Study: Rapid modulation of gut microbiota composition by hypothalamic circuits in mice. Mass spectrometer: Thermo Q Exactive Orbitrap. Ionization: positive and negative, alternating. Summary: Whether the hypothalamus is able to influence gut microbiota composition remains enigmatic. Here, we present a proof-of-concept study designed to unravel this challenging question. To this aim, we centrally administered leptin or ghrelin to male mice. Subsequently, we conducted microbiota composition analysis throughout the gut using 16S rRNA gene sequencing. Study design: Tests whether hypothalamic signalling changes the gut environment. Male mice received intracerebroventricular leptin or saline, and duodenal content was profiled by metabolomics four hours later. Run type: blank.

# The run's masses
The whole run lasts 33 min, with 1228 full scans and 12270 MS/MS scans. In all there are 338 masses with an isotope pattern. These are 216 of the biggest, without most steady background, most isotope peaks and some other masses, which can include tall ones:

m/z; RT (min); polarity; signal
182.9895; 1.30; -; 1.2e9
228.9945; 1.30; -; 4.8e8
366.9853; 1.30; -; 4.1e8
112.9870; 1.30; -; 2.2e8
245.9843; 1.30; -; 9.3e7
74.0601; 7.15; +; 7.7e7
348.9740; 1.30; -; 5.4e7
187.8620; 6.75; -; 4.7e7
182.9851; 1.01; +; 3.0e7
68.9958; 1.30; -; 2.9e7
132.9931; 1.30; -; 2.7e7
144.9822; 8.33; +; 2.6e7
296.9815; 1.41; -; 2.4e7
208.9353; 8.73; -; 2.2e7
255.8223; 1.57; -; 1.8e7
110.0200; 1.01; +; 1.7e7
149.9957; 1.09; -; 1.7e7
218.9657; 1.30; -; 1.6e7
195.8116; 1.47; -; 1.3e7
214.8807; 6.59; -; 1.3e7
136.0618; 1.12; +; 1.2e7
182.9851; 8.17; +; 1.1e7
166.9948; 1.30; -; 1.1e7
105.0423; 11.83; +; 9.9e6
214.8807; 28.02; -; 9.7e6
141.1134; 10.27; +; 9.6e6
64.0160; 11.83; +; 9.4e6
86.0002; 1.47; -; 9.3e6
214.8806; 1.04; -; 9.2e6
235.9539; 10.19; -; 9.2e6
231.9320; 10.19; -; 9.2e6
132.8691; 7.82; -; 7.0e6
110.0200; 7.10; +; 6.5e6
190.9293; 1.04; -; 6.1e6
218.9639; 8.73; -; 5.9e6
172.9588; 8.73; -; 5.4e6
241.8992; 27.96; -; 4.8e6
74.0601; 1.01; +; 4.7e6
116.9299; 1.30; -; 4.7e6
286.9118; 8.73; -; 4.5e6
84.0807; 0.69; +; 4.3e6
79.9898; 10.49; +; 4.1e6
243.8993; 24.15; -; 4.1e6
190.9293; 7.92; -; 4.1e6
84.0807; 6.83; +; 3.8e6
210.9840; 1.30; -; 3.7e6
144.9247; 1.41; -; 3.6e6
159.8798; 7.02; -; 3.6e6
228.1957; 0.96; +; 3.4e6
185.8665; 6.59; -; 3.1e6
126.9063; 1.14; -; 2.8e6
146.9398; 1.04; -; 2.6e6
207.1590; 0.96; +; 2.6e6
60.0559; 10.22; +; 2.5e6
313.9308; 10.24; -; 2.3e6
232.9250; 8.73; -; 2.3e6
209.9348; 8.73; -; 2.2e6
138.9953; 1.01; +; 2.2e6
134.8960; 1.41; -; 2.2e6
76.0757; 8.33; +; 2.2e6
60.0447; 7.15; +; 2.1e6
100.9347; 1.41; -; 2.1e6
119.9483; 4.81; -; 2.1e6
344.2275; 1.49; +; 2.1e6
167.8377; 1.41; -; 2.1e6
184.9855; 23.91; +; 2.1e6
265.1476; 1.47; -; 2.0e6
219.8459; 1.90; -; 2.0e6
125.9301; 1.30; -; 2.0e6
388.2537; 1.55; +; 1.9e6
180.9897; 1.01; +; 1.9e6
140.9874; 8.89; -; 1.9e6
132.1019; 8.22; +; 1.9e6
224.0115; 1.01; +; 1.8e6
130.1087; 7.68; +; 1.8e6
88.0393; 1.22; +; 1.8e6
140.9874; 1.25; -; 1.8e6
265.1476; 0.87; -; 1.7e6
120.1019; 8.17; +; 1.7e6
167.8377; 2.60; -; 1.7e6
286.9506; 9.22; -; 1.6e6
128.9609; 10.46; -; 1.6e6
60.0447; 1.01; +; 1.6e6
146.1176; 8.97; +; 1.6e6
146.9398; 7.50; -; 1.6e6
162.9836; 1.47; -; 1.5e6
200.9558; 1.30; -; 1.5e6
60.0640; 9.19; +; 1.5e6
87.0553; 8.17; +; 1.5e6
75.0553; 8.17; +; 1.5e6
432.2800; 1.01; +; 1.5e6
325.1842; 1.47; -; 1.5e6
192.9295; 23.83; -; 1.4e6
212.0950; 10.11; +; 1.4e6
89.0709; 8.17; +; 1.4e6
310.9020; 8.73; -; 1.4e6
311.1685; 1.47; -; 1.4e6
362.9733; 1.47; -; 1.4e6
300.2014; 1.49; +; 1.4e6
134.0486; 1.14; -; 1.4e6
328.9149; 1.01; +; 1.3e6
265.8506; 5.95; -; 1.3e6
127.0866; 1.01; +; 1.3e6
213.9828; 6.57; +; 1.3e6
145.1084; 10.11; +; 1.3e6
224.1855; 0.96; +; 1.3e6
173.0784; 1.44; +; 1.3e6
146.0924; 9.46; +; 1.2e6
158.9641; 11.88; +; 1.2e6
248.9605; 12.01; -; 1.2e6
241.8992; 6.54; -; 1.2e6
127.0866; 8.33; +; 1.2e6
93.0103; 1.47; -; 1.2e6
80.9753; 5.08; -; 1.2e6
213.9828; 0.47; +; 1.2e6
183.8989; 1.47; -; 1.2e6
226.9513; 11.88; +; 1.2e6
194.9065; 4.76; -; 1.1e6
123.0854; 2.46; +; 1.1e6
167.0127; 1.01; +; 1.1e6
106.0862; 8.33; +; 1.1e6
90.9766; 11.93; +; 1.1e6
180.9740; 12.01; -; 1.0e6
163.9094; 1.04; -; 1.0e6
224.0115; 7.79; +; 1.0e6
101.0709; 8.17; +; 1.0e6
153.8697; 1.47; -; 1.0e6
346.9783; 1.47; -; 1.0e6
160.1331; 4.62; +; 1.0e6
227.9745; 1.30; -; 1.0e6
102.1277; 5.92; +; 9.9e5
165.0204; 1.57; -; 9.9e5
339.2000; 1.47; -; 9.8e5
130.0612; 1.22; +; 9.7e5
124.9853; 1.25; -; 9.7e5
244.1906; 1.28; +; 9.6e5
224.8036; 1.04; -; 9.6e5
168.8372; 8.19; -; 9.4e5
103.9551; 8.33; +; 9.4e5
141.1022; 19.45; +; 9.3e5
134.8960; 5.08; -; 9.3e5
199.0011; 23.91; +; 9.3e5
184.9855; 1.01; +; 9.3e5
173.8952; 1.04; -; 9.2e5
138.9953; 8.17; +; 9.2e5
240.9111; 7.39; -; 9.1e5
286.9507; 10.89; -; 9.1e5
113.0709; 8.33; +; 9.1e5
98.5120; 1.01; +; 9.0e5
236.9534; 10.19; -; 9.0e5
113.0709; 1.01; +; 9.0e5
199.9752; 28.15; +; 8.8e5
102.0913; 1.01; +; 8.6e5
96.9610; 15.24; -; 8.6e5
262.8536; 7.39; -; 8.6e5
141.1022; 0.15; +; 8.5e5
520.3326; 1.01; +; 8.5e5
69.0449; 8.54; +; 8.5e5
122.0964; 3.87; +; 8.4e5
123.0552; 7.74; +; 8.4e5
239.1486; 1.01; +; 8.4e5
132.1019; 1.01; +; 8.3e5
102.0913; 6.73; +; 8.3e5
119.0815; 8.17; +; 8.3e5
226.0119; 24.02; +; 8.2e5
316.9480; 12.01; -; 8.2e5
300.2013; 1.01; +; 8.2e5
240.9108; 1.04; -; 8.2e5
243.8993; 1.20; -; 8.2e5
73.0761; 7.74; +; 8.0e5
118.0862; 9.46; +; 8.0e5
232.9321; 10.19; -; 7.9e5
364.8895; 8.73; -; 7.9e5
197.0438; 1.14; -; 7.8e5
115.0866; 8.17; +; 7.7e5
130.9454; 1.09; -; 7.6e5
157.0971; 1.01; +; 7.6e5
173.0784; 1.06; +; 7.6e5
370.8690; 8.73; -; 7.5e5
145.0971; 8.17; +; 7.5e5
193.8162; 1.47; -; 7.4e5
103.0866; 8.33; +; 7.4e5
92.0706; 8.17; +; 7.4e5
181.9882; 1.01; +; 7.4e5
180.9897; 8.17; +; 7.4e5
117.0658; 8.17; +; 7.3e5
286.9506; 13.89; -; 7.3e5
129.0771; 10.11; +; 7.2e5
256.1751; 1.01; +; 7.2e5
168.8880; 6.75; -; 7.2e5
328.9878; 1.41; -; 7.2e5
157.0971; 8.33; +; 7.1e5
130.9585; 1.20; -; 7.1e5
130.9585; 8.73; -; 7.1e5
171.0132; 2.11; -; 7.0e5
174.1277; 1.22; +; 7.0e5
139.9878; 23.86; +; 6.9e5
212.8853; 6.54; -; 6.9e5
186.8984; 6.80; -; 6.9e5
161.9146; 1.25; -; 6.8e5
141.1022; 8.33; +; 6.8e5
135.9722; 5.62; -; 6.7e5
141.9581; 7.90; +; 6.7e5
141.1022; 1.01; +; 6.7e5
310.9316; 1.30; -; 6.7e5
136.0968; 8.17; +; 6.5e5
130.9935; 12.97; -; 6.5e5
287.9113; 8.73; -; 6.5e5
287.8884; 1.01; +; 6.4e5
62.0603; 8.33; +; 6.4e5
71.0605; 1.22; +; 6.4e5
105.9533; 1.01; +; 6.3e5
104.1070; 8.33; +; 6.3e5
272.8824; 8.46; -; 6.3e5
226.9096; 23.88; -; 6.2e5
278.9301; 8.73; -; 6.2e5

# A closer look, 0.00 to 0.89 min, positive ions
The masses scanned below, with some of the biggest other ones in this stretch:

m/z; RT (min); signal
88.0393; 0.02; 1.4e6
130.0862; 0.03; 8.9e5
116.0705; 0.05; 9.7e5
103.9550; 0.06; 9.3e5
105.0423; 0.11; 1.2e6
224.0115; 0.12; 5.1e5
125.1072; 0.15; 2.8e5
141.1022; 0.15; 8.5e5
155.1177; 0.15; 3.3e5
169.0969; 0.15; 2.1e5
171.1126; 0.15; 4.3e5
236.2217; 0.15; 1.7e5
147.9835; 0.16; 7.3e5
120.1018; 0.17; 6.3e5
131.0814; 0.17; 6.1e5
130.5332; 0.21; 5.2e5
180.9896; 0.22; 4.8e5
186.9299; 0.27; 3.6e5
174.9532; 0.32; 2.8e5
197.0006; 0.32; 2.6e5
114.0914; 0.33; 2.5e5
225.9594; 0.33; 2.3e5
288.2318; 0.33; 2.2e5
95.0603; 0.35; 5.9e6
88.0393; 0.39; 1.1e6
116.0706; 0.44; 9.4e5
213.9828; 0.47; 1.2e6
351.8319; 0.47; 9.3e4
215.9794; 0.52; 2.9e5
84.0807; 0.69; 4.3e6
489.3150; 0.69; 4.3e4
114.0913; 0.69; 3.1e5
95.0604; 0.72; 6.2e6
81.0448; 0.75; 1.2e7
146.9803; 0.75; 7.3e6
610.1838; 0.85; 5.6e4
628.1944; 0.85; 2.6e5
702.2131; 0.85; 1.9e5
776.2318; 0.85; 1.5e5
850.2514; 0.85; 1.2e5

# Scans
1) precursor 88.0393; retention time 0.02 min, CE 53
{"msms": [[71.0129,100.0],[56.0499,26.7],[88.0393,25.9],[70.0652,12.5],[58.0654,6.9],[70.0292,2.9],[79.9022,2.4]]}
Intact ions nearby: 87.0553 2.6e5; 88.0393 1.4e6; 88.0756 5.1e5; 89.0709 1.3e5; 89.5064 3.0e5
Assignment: Composition C3H6NO2+; not identified further. Estimated probability 1.00.
Peak assignments:
- 71.0129 C3H3O2+ (NH3 lost)
- 88.0393 precursor

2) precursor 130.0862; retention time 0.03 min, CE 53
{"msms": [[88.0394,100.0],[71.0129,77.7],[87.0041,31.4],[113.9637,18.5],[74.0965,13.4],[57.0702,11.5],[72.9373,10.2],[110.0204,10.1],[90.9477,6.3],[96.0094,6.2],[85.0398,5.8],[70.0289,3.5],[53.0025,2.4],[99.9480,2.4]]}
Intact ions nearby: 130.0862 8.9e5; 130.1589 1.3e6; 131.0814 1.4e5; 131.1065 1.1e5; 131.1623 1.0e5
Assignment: Ion formula probably C6H12NO2+. The call may need more than this one scan. Estimated probability 0.84. The spectrum may be mixed.
Peak assignments:
- 57.0702 C4H9+ (C2H3NO2 lost)
- 71.0129 C3H3O2+ (C3H9N lost)
- 74.0965 C4H12N+ (C2O2 lost)
- 88.0394 C3H6NO2+ (C3H6 lost)

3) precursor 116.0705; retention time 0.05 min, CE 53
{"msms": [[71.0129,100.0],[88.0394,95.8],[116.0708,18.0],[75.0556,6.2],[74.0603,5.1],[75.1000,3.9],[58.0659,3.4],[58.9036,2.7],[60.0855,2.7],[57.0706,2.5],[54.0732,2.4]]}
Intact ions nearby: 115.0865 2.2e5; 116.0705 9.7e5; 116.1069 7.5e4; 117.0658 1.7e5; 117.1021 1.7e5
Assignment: Ion C5H10NO2+, likely [M+H]+ of C5H9NO2; structure open. Estimated probability 0.91.
Peak assignments:
- 71.0129 C3H3O2+ (C2H7N lost)
- 74.0603 C3H8NO+ (C2H2O lost)
- 88.0394 C3H6NO2+ (C2H4 lost)
- 116.0708 precursor
Ranked candidates for C5H9NO2 [M+H]+:
- 3-ethoxyprop-2-enamide, CCOC=CC(N)=O (10%)
- none of these (90%)

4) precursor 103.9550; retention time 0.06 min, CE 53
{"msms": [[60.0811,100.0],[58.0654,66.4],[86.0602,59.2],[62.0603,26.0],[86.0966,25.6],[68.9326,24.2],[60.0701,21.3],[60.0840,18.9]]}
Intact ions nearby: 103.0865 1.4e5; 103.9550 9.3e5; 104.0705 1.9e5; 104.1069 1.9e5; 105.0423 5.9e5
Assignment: No formula scored well. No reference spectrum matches.

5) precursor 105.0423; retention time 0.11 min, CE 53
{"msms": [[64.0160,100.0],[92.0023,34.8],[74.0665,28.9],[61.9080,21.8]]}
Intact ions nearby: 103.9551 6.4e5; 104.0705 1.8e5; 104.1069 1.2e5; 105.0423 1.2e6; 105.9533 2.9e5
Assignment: Composition C4H6N2Na+; not identified further. Another ion of the same compound would help confirm this. Estimated probability 0.98.
Peak assignments:
- 64.0160 C2H3NNa+ (C2H3N lost)

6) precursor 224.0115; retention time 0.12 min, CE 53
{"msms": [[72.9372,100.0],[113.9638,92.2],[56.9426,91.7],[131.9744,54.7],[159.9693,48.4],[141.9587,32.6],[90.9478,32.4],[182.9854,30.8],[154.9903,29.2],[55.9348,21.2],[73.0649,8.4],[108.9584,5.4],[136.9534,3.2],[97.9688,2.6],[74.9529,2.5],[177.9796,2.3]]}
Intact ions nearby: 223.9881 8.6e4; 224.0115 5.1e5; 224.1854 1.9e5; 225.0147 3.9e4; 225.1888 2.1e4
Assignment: Likely inorganic or metal-containing ion. Estimated probability 0.80.

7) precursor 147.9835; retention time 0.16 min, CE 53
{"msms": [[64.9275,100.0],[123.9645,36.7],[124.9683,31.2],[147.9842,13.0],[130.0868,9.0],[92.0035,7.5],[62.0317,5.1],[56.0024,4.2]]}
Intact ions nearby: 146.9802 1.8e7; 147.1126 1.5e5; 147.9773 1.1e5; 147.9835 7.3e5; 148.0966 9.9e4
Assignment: Likely inorganic or metal-containing ion. Estimated probability 0.80.

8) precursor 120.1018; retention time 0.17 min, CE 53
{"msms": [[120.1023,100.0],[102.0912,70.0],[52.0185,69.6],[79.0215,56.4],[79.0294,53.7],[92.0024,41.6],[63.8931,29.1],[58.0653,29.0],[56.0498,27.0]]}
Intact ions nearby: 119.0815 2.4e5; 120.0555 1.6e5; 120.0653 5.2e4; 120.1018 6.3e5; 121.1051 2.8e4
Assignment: Ion C5H14NO2+, likely [M+H]+ of C5H13NO2; structure open.

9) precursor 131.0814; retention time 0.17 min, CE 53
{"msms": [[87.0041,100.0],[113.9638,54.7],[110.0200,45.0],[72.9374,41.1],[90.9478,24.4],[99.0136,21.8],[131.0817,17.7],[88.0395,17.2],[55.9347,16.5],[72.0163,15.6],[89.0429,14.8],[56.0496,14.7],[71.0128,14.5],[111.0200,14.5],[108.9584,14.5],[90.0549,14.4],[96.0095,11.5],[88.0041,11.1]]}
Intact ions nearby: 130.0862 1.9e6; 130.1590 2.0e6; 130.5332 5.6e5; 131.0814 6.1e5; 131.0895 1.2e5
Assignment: Ion formula probably C5H11N2O2+. Another ion of the same compound would help confirm this. Much of the strong signal is not assigned to this ion. The spectrum may be mixed.

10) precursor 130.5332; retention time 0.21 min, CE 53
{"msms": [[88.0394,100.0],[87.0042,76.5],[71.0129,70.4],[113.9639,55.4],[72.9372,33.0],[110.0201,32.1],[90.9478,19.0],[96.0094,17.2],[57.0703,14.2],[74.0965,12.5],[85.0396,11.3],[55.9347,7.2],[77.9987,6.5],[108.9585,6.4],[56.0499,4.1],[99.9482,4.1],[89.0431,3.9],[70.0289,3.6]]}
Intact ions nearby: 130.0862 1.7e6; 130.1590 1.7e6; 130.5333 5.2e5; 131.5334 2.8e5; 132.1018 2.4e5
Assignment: No formula scored well. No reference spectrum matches. The spectrum may be mixed.

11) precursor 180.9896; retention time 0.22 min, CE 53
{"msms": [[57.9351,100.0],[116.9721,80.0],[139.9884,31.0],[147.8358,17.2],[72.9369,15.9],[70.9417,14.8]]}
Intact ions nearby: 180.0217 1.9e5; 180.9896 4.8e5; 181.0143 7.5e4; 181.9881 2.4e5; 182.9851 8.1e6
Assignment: Likely inorganic or metal-containing ion. Estimated probability 0.80.

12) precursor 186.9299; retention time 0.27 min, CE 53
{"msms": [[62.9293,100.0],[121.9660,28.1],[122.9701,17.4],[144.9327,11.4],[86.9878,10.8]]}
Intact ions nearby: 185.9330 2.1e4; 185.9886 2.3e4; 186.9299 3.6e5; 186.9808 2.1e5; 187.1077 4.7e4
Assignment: Likely inorganic or metal-containing ion. Estimated probability 0.80.

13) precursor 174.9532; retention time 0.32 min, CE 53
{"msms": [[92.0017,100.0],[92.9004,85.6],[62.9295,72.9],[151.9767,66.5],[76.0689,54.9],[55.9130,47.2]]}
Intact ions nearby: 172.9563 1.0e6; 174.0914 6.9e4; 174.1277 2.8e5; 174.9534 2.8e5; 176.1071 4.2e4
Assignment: Likely inorganic or metal-containing ion. Estimated probability 0.65.

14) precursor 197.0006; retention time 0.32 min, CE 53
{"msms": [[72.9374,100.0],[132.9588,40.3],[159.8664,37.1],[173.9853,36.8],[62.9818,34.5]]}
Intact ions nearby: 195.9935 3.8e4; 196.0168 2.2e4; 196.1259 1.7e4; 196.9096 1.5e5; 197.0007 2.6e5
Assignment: Likely inorganic or metal-containing ion. Estimated probability 0.65.

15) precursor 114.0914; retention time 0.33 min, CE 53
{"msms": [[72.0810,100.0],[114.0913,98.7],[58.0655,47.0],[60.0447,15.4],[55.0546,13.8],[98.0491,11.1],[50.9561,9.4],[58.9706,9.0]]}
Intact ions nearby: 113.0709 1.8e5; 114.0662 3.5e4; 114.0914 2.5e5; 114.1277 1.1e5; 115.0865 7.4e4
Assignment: Composition C6H12NO+; not identified further. Estimated probability 1.00.
Peak assignments:
- 55.0546 C4H7+ (C2H5NO lost)
- 58.0655 C3H8N+ (C3H4O lost)
- 60.0447 C2H6NO+ (C4H6 lost)
- 72.0810 C4H10N+ (C2H2O lost)
- 114.0913 precursor
Ranked candidates for C6H11NO [M+H]+:
- 2,4,4-Trimethyl-2-oxazoline, CC1=NC(C)(C)CO1 (18%)
- none of these (82%)

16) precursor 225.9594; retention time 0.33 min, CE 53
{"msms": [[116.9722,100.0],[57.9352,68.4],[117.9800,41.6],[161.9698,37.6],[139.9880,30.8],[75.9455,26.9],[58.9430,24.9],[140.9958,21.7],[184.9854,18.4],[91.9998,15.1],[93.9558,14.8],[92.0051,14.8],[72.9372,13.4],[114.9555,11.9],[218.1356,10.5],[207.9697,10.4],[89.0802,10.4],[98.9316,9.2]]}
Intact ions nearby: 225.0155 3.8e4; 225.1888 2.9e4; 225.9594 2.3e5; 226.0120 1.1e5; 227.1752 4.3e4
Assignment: Likely inorganic or metal-containing ion. Estimated probability 0.80.

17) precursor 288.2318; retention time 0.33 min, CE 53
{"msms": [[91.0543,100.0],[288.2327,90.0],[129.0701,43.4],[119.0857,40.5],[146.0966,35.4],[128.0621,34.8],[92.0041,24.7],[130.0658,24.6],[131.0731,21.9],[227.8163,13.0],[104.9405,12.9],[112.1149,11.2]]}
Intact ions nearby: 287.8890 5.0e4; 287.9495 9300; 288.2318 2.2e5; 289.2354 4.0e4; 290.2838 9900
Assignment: Ion formula probably C19H30NO+. Estimated probability 0.75.
Peak assignments:
- 91.0543 C7H7+
- 119.0857 C9H11+
- 128.0621 C10H8+•
- 129.0701 C10H9+
- 130.0658 C9H8N+
- 131.0731 C9H9N+•
- 146.0966 C10H12N+
- 288.2327 precursor

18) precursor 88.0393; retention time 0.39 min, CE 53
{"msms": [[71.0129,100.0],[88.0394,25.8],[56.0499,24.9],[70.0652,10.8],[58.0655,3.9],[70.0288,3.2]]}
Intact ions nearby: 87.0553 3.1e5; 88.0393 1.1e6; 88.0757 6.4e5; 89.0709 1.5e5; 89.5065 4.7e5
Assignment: Composition C3H6NO2+; not identified further. Estimated probability 1.00.
Peak assignments:
- 71.0129 C3H3O2+ (NH3 lost)
- 88.0394 precursor

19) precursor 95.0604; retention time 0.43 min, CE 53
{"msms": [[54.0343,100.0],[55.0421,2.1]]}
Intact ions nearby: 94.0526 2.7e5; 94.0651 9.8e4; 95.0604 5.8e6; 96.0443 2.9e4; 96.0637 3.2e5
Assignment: Composition C5H7N2+; not identified further. Estimated probability 1.00.
Peak assignments:
- 54.0343 C3H4N+ (C2H3N lost)

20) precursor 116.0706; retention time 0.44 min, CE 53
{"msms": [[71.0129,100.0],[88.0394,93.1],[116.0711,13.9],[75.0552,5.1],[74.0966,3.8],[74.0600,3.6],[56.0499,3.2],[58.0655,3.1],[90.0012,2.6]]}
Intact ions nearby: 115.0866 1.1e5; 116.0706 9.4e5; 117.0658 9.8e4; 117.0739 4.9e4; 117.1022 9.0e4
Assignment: Composition C5H10NO2+; not identified further. Estimated probability 1.00.
Peak assignments:
- 71.0129 C3H3O2+ (C2H7N lost)
- 88.0394 C3H6NO2+ (C2H4 lost)
- 116.0711 precursor

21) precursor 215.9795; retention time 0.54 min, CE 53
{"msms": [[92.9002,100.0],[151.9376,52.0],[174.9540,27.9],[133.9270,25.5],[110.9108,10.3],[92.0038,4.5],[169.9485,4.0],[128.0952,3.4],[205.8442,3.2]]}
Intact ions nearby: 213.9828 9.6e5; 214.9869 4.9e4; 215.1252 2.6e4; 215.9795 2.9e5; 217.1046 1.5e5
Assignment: Likely inorganic or metal-containing ion. Estimated probability 0.80.

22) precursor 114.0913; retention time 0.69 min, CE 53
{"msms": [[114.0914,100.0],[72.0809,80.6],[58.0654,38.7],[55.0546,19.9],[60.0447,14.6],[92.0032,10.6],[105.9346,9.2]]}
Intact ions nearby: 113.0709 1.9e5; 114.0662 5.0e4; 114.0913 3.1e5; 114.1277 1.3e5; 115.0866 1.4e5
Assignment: Composition C6H12NO+; not identified further. Estimated probability 1.00.
Peak assignments:
- 55.0546 C4H7+ (C2H5NO lost)
- 58.0654 C3H8N+ (C3H4O lost)
- 60.0447 C2H6NO+ (C4H6 lost)
- 72.0809 C4H10N+ (C2H2O lost)
- 114.0914 precursor
Ranked candidates for C6H11NO [M+H]+:
- 2,4,4-Trimethyl-2-oxazoline, CC1=NC(C)(C)CO1 (18%)
- none of these (82%)

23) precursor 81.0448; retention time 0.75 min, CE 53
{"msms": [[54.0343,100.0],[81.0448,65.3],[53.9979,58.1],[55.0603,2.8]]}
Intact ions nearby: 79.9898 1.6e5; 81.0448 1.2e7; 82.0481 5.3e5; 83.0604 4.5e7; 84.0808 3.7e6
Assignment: Composition C4H5N2+; not identified further. Estimated probability 0.91.
Peak assignments:
- 54.0343 C3H4N+ (HCN lost)
- 81.0448 precursor
Ranked candidates for C4H4N2 [M+H]+:
- Pyrimidine, c1cncnc1 (7%)
- Pyrazine, c1cnccn1 (7%)
- Pyridazine, c1ccnnc1 (3%)
- none of these (83%)

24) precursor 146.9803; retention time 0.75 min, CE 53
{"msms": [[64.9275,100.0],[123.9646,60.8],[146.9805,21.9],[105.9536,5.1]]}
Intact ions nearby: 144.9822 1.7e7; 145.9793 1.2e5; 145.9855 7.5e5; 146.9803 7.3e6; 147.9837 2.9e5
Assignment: Likely inorganic or metal-containing ion. Estimated probability 0.80.

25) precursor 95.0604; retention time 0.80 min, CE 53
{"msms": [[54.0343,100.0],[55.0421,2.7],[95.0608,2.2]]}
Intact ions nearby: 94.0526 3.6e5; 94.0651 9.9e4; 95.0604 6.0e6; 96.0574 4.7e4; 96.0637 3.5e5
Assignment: Composition C5H7N2+; not identified further. Estimated probability 1.00.
Peak assignments:
- 54.0343 C3H4N+ (C2H3N lost)
- 95.0608 precursor

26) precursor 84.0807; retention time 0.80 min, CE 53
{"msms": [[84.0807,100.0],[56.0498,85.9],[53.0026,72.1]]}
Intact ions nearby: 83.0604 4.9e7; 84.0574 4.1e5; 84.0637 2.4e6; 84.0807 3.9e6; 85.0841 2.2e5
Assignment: Composition C5H10N+; not identified further. A better scan would help confirm this. Estimated probability 0.98.
Peak assignments:
- 56.0498 C3H6N+ (C2H4 lost)
- 84.0807 precursor
Ranked candidates for C5H11NO [M+H-H2O]+:
- Isovaleramide, CC(C)CC(N)=O (18%)
- N-Butylformamide, CCCCNC=O (4%)
- none of these (78%)

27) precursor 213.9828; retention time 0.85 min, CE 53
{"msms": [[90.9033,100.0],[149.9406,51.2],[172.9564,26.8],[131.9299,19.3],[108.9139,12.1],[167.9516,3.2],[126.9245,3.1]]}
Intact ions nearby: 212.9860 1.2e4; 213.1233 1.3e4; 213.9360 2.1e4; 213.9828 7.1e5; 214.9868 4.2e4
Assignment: Likely inorganic or metal-containing ion. Estimated probability 0.80.

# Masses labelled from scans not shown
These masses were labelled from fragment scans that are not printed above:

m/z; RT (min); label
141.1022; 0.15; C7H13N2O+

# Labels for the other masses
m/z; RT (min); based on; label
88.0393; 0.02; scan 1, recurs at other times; C3H6NO2+ (perhaps background, or a peak's tail)
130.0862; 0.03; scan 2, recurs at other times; tentatively C6H12NO2+ (the spectrum may be mixed) (perhaps background, or a peak's tail)
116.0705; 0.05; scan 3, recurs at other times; probably C5H9NO2 [M+H]+ (perhaps background, or a peak's tail)
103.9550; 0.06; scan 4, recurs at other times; unknown (perhaps background, or a peak's tail)
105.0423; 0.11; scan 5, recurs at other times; probably C4H6N2Na+ (perhaps background, or a peak's tail)
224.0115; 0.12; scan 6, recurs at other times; probably an inorganic or metal-containing ion (perhaps background, or a peak's tail)
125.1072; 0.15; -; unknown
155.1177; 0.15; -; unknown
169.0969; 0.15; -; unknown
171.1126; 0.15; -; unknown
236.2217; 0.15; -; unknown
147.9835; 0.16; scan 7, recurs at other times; probably an inorganic or metal-containing ion (perhaps background, or a peak's tail)
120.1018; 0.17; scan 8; probably C5H13NO2 [M+H]+
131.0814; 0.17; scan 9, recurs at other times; tentatively C5H11N2O2+ (the spectrum may be mixed) (perhaps background, or a peak's tail)
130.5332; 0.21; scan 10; unknown
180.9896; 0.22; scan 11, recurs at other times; probably an inorganic or metal-containing ion (perhaps background, or a peak's tail)
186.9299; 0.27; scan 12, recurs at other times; probably an inorganic or metal-containing ion (perhaps background, or a peak's tail)
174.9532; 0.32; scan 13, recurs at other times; probably an inorganic or metal-containing ion (perhaps background, or a peak's tail)
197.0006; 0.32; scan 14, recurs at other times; probably an inorganic or metal-containing ion (perhaps background, or a peak's tail)
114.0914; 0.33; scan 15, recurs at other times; C6H12NO+ (perhaps background, or a peak's tail)
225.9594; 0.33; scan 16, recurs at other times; probably an inorganic or metal-containing ion (perhaps background, or a peak's tail)
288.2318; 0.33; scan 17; tentatively C19H30NO+
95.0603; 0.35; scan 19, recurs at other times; C5H7N2+ (perhaps background, or a peak's tail)
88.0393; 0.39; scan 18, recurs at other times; C3H6NO2+ (perhaps background, or a peak's tail)
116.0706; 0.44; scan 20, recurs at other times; C5H10NO2+ (perhaps background, or a peak's tail)
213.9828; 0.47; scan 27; probably an inorganic or metal-containing ion
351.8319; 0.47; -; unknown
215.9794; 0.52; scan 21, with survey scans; probably an isotope peak of 213.9828
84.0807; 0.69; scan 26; probably C5H10N+
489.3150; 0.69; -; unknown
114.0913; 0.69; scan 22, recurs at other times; C6H12NO+ (perhaps background, or a peak's tail)
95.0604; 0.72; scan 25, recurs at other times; C5H7N2+ (perhaps background, or a peak's tail)
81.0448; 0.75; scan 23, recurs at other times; C4H5N2+ (perhaps background, or a peak's tail)
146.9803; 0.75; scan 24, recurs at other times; probably an inorganic or metal-containing ion (perhaps background, or a peak's tail)
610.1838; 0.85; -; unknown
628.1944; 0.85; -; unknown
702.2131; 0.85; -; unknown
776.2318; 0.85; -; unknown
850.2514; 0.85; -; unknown